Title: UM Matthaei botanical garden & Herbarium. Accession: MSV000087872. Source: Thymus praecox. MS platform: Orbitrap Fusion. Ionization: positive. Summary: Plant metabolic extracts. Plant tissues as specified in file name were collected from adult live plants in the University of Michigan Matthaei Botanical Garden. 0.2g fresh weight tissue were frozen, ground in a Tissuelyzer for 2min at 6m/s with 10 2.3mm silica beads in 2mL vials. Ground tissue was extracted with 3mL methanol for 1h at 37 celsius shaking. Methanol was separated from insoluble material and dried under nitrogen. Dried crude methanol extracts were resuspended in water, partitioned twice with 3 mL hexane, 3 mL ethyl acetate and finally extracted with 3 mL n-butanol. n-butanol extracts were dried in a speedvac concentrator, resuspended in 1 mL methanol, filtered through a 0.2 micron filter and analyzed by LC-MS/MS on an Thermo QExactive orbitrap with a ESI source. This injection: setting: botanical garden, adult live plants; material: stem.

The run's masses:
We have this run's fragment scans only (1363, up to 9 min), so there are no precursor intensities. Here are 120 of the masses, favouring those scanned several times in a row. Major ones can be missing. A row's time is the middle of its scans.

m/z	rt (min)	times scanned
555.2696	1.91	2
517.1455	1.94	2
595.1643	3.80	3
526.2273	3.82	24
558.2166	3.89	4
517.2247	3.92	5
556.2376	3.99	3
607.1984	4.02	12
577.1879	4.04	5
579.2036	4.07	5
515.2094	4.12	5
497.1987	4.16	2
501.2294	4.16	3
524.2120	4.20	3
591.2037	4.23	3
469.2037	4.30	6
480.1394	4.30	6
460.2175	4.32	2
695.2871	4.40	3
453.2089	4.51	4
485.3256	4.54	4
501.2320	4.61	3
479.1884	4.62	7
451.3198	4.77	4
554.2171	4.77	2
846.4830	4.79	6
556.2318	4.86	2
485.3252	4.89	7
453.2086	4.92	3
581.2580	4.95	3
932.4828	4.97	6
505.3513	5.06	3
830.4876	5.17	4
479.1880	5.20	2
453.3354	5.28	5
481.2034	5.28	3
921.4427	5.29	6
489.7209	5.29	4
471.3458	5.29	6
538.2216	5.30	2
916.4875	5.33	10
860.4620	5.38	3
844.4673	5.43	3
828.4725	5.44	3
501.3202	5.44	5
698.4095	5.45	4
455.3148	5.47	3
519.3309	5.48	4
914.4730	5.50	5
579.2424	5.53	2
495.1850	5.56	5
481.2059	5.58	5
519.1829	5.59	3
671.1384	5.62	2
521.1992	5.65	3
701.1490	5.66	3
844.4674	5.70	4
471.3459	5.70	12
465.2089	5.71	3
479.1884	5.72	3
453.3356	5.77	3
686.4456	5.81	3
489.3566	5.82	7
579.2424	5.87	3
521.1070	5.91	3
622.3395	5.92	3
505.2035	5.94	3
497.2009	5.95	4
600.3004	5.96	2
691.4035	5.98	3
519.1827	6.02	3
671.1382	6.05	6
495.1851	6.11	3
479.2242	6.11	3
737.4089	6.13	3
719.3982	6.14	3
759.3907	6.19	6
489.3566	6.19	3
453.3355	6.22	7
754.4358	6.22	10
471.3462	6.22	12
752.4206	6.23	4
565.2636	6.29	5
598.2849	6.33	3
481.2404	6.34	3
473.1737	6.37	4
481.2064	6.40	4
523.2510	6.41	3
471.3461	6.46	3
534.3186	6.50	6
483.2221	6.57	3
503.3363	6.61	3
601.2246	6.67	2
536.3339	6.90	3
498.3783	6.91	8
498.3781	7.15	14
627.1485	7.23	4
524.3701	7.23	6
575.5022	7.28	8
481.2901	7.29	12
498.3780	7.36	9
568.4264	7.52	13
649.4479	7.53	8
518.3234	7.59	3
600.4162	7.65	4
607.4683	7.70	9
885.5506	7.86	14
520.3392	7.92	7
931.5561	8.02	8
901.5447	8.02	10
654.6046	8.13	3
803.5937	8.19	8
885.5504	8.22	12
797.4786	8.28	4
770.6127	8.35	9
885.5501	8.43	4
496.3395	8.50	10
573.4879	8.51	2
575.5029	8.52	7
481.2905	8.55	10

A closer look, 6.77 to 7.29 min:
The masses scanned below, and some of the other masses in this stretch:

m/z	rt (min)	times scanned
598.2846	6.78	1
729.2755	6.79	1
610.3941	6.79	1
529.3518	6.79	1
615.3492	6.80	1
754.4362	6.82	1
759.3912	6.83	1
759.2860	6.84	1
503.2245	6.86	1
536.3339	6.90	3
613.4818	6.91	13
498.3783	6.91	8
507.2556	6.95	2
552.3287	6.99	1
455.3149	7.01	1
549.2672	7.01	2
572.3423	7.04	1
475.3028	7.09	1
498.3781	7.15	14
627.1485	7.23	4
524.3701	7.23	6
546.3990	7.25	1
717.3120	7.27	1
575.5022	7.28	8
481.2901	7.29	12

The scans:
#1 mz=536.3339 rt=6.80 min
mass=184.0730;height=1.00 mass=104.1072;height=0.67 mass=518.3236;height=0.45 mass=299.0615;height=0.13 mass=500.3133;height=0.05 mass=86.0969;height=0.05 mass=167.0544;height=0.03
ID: Tentatively the lipid LPC 18:2;O (C26H50NO8P, [M+H]+). Estimated probability 0.93.
Peak formulas, by exact mass: 86.0969 = C5H12N+ | 104.1072 = C5H14NO+ | 184.0730 = C5H15NO4P+ | 500.3133 = C26H47NO6P+ loss of 2 H2O | 518.3236 = C26H49NO7P+ loss of H2O

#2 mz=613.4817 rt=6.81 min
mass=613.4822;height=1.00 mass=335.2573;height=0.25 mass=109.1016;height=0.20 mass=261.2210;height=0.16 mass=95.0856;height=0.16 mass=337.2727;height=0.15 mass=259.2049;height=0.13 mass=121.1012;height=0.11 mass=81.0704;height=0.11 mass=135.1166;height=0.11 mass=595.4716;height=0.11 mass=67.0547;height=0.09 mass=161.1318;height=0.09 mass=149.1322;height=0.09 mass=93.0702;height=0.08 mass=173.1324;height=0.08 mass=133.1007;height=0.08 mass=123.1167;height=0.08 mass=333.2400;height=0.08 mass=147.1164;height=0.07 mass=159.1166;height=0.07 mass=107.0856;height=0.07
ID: The ion is C39H65O5+. Estimated probability 1.00. Class: Glycerolipids.
Peak formulas, by exact mass: 67.0547 = C5H7+ | 81.0704 = C6H9+ | 93.0702 = C7H9+ | 95.0856 = C7H11+ | 107.0856 = C8H11+ | 109.1016 = C8H13+ | 121.1012 = C9H13+ | 123.1167 = C9H15+ | 133.1007 = C10H13+ | 135.1166 = C10H15+ | 147.1164 = C11H15+ | 149.1322 = C11H17+ | 159.1166 = C12H15+ | 161.1318 = C12H17+ | 173.1324 = C13H17+ | 259.2049 = C18H27O+ | 261.2210 = C18H29O+ | 335.2573 = C21H35O3+ | 337.2727 = C21H37O3+ | 595.4716 = C39H63O4+ loss of H2O | 613.4822 = C39H65O5+ precursor

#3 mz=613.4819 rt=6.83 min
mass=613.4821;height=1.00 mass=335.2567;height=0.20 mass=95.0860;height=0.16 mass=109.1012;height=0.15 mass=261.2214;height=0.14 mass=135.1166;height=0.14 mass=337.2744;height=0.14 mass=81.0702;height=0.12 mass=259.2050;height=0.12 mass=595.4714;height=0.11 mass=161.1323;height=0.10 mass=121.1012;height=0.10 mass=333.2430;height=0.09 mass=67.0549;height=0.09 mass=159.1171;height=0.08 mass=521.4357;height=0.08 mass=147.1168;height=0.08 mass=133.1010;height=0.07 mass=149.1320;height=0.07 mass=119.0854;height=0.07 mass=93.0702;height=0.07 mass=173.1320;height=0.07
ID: The ion is C39H65O5+. Estimated probability 1.00. Class: Glycerolipids.
Peak formulas, by exact mass: 67.0549 = C5H7+ | 81.0702 = C6H9+ | 93.0702 = C7H9+ | 95.0860 = C7H11+ | 109.1012 = C8H13+ | 119.0854 = C9H11+ | 121.1012 = C9H13+ | 133.1010 = C10H13+ | 135.1166 = C10H15+ | 147.1168 = C11H15+ | 149.1320 = C11H17+ | 159.1171 = C12H15+ | 161.1323 = C12H17+ | 173.1320 = C13H17+ | 259.2050 = C18H27O+ | 261.2214 = C18H29O+ | 333.2430 = C21H33O3+ | 335.2567 = C21H35O3+ | 337.2744 = C21H37O3+ | 521.4357 = C36H57O2+ loss of C3H8O3 | 595.4714 = C39H63O4+ loss of H2O | 613.4821 = C39H65O5+ precursor

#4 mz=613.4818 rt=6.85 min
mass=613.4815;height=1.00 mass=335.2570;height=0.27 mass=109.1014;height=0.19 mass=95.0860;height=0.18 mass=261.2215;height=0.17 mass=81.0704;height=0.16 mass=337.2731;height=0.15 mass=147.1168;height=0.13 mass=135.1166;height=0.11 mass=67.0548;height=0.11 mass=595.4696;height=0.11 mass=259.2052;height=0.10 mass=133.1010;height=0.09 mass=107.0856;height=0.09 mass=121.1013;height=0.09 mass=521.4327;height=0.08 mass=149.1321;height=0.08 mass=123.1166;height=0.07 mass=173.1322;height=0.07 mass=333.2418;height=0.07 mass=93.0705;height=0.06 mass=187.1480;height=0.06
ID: The ion is C39H65O5+. Estimated probability 1.00. Class: Glycerolipids.
Peak formulas, by exact mass: 67.0548 = C5H7+ | 81.0704 = C6H9+ | 93.0705 = C7H9+ | 95.0860 = C7H11+ | 107.0856 = C8H11+ | 109.1014 = C8H13+ | 121.1013 = C9H13+ | 123.1166 = C9H15+ | 133.1010 = C10H13+ | 135.1166 = C10H15+ | 147.1168 = C11H15+ | 149.1321 = C11H17+ | 173.1322 = C13H17+ | 187.1480 = C14H19+ | 259.2052 = C18H27O+ | 261.2215 = C18H29O+ | 333.2418 = C21H33O3+ | 335.2570 = C21H35O3+ | 337.2731 = C21H37O3+ | 521.4327 = C36H57O2+ loss of C3H8O3 | 595.4696 = C39H63O4+ loss of H2O | 613.4815 = C39H65O5+ precursor

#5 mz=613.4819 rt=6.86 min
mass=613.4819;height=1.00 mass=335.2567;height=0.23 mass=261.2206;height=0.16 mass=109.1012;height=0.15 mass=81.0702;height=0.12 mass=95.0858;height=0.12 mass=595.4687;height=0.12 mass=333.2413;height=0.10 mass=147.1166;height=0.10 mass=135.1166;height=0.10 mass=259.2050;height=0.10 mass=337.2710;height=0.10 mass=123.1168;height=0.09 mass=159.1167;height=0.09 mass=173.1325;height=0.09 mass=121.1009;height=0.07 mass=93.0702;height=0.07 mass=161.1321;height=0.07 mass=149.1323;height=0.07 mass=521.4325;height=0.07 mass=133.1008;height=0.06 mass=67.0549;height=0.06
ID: The ion is C39H65O5+. Estimated probability 1.00. Class: Glycerolipids.
Peak formulas, by exact mass: 67.0549 = C5H7+ | 81.0702 = C6H9+ | 93.0702 = C7H9+ | 95.0858 = C7H11+ | 109.1012 = C8H13+ | 121.1009 = C9H13+ | 123.1168 = C9H15+ | 133.1008 = C10H13+ | 135.1166 = C10H15+ | 147.1166 = C11H15+ | 149.1323 = C11H17+ | 159.1167 = C12H15+ | 161.1321 = C12H17+ | 173.1325 = C13H17+ | 259.2050 = C18H27O+ | 261.2206 = C18H29O+ | 333.2413 = C21H33O3+ | 335.2567 = C21H35O3+ | 521.4325 = C36H57O2+ loss of C3H8O3 | 595.4687 = C39H63O4+ loss of H2O | 613.4819 = C39H65O5+ precursor

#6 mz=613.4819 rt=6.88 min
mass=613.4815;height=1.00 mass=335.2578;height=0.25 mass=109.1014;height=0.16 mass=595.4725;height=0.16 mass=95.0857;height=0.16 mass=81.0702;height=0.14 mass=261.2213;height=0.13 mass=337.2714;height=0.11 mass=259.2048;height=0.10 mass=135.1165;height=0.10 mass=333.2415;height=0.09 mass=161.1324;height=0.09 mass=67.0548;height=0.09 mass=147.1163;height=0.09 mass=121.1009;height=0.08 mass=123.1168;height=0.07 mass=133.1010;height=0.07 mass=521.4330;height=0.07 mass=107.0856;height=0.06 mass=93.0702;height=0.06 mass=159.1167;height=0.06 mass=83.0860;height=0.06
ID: The ion is C39H65O5+. Estimated probability 1.00. Class: Glycerolipids.
Peak formulas, by exact mass: 67.0548 = C5H7+ | 81.0702 = C6H9+ | 83.0860 = C6H11+ | 93.0702 = C7H9+ | 95.0857 = C7H11+ | 107.0856 = C8H11+ | 109.1014 = C8H13+ | 121.1009 = C9H13+ | 123.1168 = C9H15+ | 133.1010 = C10H13+ | 135.1165 = C10H15+ | 147.1163 = C11H15+ | 159.1167 = C12H15+ | 161.1324 = C12H17+ | 259.2048 = C18H27O+ | 261.2213 = C18H29O+ | 333.2415 = C21H33O3+ | 335.2578 = C21H35O3+ | 521.4330 = C36H57O2+ loss of C3H8O3 | 595.4725 = C39H63O4+ loss of H2O | 613.4815 = C39H65O5+ precursor

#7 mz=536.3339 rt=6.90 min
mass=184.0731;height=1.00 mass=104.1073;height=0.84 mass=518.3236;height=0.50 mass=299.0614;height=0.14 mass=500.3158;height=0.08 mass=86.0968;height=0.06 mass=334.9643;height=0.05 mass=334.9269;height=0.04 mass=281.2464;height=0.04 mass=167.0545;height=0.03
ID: Tentatively the lipid LPC 18:2;O (C26H50NO8P, [M+H]+). Estimated probability 0.92.
Peak formulas, by exact mass: 86.0968 = C5H12N+ | 104.1073 = C5H14NO+ | 184.0731 = C5H15NO4P+ | 281.2464 = C18H33O2+ | 518.3236 = C26H49NO7P+ loss of H2O

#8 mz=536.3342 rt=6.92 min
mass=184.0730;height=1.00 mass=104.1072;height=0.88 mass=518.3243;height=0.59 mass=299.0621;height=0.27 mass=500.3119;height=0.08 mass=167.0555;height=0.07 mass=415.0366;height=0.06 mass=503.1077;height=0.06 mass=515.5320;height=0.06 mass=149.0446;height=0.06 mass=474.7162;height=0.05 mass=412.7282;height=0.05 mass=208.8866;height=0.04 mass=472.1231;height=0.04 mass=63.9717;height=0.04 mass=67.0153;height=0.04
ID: Tentatively the lipid LPC 18:2;O (C26H50NO8P, [M+H]+). Estimated probability 0.90.
Peak formulas, by exact mass: 104.1072 = C5H14NO+ | 149.0446 = C5H9O5+ | 184.0730 = C5H15NO4P+ | 500.3119 = C26H47NO6P+ loss of 2 H2O | 518.3243 = C26H49NO7P+ loss of H2O

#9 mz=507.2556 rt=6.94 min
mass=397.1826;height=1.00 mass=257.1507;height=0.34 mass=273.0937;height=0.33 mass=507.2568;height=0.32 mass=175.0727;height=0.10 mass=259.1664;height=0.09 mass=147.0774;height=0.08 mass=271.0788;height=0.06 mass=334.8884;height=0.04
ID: Tentative composition C25H40NaO9+. Estimated probability 0.71.
Peak formulas, by exact mass: 147.0774 = C8H12NaO+ | 175.0727 = C9H12NaO2+ | 257.1507 = C15H22NaO2+ | 259.1664 = C15H24NaO2+ | 271.0788 = C10H16NaO7+ | 273.0937 = C10H18NaO7+ | 397.1826 = C18H30NaO8+ | 507.2568 = C25H40NaO9+ precursor

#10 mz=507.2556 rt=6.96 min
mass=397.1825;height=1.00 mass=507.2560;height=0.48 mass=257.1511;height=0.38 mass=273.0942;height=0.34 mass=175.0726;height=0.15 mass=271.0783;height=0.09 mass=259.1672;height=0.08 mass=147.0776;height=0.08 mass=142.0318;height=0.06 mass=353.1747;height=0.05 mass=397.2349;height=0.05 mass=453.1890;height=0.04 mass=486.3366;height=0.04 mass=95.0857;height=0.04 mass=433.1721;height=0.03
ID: Tentative composition C25H40NaO9+. Estimated probability 0.71.
Peak formulas, by exact mass: 147.0776 = C8H12NaO+ | 175.0726 = C9H12NaO2+ | 257.1511 = C15H22NaO2+ | 259.1672 = C15H24NaO2+ | 271.0783 = C10H16NaO7+ | 273.0942 = C10H18NaO7+ | 353.1747 = C22H25O4+ | 397.1825 = C18H30NaO8+ | 397.2349 = C23H34NaO4+ | 507.2560 = C25H40NaO9+ precursor

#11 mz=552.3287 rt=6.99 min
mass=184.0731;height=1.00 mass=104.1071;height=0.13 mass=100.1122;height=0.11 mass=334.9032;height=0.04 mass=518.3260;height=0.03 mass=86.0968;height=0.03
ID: Tentatively the lipid LPC 18:2;O2 (C26H50NO9P, [M+H]+). Estimated probability 0.87.
Peak formulas, by exact mass: 100.1122 = C6H14N+ | 104.1071 = C5H14NO+ | 184.0731 = C5H15NO4P+

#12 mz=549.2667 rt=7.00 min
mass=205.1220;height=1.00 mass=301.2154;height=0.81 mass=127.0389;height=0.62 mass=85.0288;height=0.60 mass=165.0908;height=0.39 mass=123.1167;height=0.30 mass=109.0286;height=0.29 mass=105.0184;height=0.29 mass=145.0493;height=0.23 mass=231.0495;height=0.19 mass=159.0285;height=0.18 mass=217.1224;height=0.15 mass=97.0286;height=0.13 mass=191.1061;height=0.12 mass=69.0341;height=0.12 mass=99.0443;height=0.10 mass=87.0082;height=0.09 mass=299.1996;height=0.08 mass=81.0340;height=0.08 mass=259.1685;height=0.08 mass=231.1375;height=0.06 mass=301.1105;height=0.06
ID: Tentative composition C29H41O10+. A better scan would help confirm this. Estimated probability 0.88.
Peak formulas, by exact mass: 69.0341 = C4H5O+ | 81.0340 = C5H5O+ | 85.0288 = C4H5O2+ | 87.0082 = C3H3O3+ | 97.0286 = C5H5O2+ | 99.0443 = C5H7O2+ | 105.0184 = C3H5O4+ | 109.0286 = C6H5O2+ | 123.1167 = C9H15+ | 127.0389 = C6H7O3+ | 145.0493 = C6H9O4+ | 159.0285 = C6H7O5+ | 165.0908 = C10H13O2+ | 191.1061 = C12H15O2+ | 205.1220 = C13H17O2+ | 217.1224 = C14H17O2+ | 231.0495 = C9H11O7+ | 231.1375 = C15H19O2+ | 259.1685 = C17H23O2+ | 299.1996 = C20H27O2+ | 301.2154 = C20H29O2+

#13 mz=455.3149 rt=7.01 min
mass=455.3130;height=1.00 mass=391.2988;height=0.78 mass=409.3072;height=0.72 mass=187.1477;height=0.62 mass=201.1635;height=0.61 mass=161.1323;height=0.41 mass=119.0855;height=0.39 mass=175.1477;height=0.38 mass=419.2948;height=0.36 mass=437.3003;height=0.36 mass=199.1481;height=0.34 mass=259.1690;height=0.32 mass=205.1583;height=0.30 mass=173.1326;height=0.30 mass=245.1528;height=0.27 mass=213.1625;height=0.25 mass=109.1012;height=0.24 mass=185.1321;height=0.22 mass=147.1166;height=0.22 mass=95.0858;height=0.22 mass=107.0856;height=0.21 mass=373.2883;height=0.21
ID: The ion is C29H43O4+. Estimated probability 1.00.
Peak formulas, by exact mass: 95.0858 = C7H11+ | 107.0856 = C8H11+ | 109.1012 = C8H13+ | 119.0855 = C9H11+ | 147.1166 = C11H15+ | 161.1323 = C12H17+ | 173.1326 = C13H17+ | 175.1477 = C13H19+ | 185.1321 = C14H17+ | 187.1477 = C14H19+ | 199.1481 = C15H19+ | 201.1635 = C15H21+ | 205.1583 = C14H21O+ | 213.1625 = C16H21+ | 245.1528 = C16H21O2+ | 259.1690 = C17H23O2+ | 373.2883 = C28H37+ | 391.2988 = C28H39O+ loss of CH2O2 + H2O | 419.2948 = C29H39O2+ loss of 2 H2O | 455.3130 = C29H43O4+ precursor

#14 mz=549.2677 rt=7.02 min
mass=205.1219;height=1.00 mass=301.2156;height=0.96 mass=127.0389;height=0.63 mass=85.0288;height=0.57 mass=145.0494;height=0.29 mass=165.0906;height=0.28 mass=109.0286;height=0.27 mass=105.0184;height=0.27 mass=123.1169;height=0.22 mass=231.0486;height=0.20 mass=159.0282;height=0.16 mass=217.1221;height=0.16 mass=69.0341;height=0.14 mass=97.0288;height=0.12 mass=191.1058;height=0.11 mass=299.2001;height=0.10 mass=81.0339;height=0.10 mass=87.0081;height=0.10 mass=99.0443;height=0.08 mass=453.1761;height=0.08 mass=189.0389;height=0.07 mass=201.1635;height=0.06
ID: The ion is C29H41O10+. A better scan would help confirm this. Estimated probability 0.91.
Peak formulas, by exact mass: 69.0341 = C4H5O+ | 81.0339 = C5H5O+ | 85.0288 = C4H5O2+ | 87.0081 = C3H3O3+ | 97.0288 = C5H5O2+ | 99.0443 = C5H7O2+ | 105.0184 = C3H5O4+ | 109.0286 = C6H5O2+ | 123.1169 = C9H15+ | 127.0389 = C6H7O3+ | 145.0494 = C6H9O4+ | 159.0282 = C6H7O5+ | 165.0906 = C10H13O2+ | 189.0389 = C7H9O6+ | 191.1058 = C12H15O2+ | 201.1635 = C15H21+ | 205.1219 = C13H17O2+ | 217.1221 = C14H17O2+ | 231.0486 = C9H11O7+ | 299.2001 = C20H27O2+ | 301.2156 = C20H29O2+ | 453.1761 = C22H29O10+ loss of C7H12

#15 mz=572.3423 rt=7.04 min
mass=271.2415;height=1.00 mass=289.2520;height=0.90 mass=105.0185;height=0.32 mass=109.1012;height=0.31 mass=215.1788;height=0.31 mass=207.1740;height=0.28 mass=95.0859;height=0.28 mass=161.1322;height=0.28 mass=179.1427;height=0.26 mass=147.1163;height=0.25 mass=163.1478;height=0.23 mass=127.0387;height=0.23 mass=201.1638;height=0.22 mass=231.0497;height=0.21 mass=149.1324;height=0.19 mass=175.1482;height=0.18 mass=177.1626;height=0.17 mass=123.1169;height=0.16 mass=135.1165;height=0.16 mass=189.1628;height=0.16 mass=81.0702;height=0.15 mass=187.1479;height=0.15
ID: Tentative composition C29H50NO10+. Estimated probability 0.81. Class: Prenol lipids.
Peak formulas, by exact mass: 81.0702 = C6H9+ | 95.0859 = C7H11+ | 105.0185 = C3H5O4+ | 109.1012 = C8H13+ | 123.1169 = C9H15+ | 127.0387 = C6H7O3+ | 135.1165 = C10H15+ | 147.1163 = C11H15+ | 149.1324 = C11H17+ | 161.1322 = C12H17+ | 163.1478 = C12H19+ | 175.1482 = C13H19+ | 177.1626 = C13H21+ | 179.1427 = C12H19O+ | 187.1479 = C14H19+ | 189.1628 = C14H21+ | 201.1638 = C15H21+ | 207.1740 = C14H23O+ | 215.1788 = C16H23+ | 231.0497 = C9H11O7+ | 271.2415 = C20H31+ | 289.2520 = C20H33O+

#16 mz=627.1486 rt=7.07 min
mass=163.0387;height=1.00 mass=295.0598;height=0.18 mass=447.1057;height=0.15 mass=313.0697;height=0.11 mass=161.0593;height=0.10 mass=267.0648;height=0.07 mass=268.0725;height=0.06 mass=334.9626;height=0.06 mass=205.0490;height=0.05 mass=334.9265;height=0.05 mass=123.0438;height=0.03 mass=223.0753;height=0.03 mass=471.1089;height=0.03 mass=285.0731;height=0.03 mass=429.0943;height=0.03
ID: Tentative composition C34H27O12+. Estimated probability 0.68.
Peak formulas, by exact mass: 161.0593 = C10H9O2+ | 163.0387 = C9H7O3+ | 205.0490 = C11H9O4+ | 267.0648 = C16H11O4+ | 295.0598 = C17H11O5+ | 313.0697 = C17H13O6+ | 447.1057 = C25H19O8+

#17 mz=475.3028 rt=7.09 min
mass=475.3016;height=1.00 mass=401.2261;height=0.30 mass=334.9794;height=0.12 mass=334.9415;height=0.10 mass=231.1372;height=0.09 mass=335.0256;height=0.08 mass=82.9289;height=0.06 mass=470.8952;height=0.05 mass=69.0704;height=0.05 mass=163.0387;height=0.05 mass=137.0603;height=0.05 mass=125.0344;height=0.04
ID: Tentative composition C26H44NaO6+. A better scan would help confirm this.

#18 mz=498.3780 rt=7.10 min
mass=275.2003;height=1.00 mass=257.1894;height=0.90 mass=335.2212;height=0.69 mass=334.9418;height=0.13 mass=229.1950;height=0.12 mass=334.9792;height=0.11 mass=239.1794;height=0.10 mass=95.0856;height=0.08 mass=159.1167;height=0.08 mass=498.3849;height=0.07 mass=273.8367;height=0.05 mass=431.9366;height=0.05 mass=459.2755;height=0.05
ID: By mass alone: 159.1167 C12H15+, 95.0856 C7H11+.

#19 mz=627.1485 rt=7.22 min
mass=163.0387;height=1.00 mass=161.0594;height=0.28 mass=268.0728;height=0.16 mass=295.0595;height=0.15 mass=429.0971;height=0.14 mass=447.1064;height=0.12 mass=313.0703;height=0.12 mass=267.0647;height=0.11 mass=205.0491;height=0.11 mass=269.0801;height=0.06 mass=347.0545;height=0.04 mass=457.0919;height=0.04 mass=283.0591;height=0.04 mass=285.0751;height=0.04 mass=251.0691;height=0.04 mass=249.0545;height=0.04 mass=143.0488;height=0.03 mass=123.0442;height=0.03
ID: Tentative composition C34H27O12+. Estimated probability 0.68.
Peak formulas, by exact mass: 161.0594 = C10H9O2+ | 163.0387 = C9H7O3+ | 205.0491 = C11H9O4+ | 267.0647 = C16H11O4+ | 268.0728 = C16H12O4+• | 269.0801 = C16H13O4+ | 283.0591 = C16H11O5+ | 285.0751 = C16H13O5+ | 295.0595 = C17H11O5+ | 313.0703 = C17H13O6+ | 347.0545 = C20H11O6+ | 429.0971 = C25H17O7+ | 447.1064 = C25H19O8+ | 457.0919 = C26H17O8+

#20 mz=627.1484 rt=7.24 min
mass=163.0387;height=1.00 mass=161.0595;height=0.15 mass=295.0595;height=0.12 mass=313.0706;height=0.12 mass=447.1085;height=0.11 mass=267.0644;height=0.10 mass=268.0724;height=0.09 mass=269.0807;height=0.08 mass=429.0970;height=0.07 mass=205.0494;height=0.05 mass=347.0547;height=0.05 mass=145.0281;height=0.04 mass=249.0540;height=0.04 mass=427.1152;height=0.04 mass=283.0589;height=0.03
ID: Tentative composition C34H27O12+. Estimated probability 0.68.
Peak formulas, by exact mass: 145.0281 = C9H5O2+ | 161.0595 = C10H9O2+ | 163.0387 = C9H7O3+ | 205.0494 = C11H9O4+ | 267.0644 = C16H11O4+ | 269.0807 = C16H13O4+ | 295.0595 = C17H11O5+ | 313.0706 = C17H13O6+ | 347.0547 = C20H11O6+ | 429.0970 = C25H17O7+ | 447.1085 = C25H19O8+

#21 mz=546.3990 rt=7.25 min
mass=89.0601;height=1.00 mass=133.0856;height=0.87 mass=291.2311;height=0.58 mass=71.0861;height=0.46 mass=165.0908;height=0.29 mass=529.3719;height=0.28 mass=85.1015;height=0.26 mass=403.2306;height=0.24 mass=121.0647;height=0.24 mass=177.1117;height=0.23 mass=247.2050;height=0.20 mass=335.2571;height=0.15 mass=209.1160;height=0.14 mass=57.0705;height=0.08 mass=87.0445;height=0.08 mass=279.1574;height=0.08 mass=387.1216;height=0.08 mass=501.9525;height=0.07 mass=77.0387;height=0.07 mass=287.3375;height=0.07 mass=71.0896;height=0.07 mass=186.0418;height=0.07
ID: Tentatively CCCCCCCCCc1ccc(OCCOCCOCCOCCOCCOCCOCCO)cc1 (C29H52O8, [M+NH4]+). Estimated probability 0.54. Class: Phenol ethers.
Structure candidates for C29H52O8 [M+NH4]+, most likely first: 54% CCCCCCCCCc1ccc(OCCOCCOCCOCCOCCOCCOCCO)cc1 | 9% CCCCCCC(C)(C)c1ccc(OCCOCCOCCOCCOCCOCCOCCO)cc1 | 4% CCC(C)CCC(CC)c1ccc(OCCOCCOCCOCCOCCOCCOCCO)cc1 | 33% not listed
Peak formulas, by exact mass: 57.0705 = C4H9+ | 71.0861 = C5H11+ | 77.0387 = C6H5+ | 85.1015 = C6H13+ | 87.0445 = C4H7O2+ | 121.0647 = C8H9O+ | 165.0908 = C10H13O2+ | 209.1160 = C12H17O3+ | 247.2050 = C17H27O+ | 279.1574 = C16H23O4+ | 291.2311 = C19H31O2+ | 403.2306 = C20H35O8+ | 529.3719 = C29H53O8+ loss of NH3

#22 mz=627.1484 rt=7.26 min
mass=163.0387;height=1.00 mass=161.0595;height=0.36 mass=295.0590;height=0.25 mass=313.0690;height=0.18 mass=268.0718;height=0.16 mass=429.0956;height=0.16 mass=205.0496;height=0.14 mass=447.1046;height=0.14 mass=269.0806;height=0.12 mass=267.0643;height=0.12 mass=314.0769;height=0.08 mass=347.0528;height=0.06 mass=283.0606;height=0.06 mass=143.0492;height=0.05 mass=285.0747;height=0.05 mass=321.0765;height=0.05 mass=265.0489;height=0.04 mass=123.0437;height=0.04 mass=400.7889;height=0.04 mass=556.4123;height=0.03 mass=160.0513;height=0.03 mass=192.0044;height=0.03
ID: Tentative composition C34H27O12+. Estimated probability 0.68.
Peak formulas, by exact mass: 123.0437 = C7H7O2+ | 143.0492 = C10H7O+ | 161.0595 = C10H9O2+ | 163.0387 = C9H7O3+ | 205.0496 = C11H9O4+ | 265.0489 = C16H9O4+ | 267.0643 = C16H11O4+ | 268.0718 = C16H12O4+• | 269.0806 = C16H13O4+ | 283.0606 = C16H11O5+ | 285.0747 = C16H13O5+ | 295.0590 = C17H11O5+ | 313.0690 = C17H13O6+ | 321.0765 = C19H13O5+ | 347.0528 = C20H11O6+ | 429.0956 = C25H17O7+ | 447.1046 = C25H19O8+

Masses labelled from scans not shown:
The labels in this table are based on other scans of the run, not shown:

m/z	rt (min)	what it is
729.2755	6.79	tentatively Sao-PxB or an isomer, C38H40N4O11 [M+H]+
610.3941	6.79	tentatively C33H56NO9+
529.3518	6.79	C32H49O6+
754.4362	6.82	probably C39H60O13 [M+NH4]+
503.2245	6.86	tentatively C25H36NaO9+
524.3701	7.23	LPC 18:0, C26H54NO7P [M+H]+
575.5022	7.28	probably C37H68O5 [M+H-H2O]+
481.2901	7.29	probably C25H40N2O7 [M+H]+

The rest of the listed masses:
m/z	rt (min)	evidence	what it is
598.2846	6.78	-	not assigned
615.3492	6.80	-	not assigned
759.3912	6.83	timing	probably [M+Na]+ of the molecule that gives 754.4362 (C39H60O13)
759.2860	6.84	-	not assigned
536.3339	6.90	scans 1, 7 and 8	tentatively LPC 18:2;O, C26H50NO8P [M+H]+
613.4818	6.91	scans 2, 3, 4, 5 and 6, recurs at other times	C39H65O5+ (perhaps background, or a peak's tail)
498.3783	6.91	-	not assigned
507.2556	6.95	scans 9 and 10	tentatively C25H40NaO9+
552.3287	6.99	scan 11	tentatively LPC 18:2;O2, C26H50NO9P [M+H]+
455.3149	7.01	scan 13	C29H43O4+
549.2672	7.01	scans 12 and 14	tentatively C29H41O10+
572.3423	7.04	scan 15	tentatively C29H50NO10+
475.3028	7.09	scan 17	tentatively C26H44NaO6+
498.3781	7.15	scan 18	not assigned
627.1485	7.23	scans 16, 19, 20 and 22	tentatively C34H27O12+
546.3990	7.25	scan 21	tentatively CCCCCCCCCc1ccc(OCCOCCOCCOCCOCCOCCOCCO)cc1, C29H52O8 [M+NH4]+, usually a lab contaminant
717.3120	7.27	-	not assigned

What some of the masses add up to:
- At 6.82 min, 2 masses probably come from one molecule, C39H60O13: 754.4362 [M+NH4]+ and 759.3912 [M+Na]+.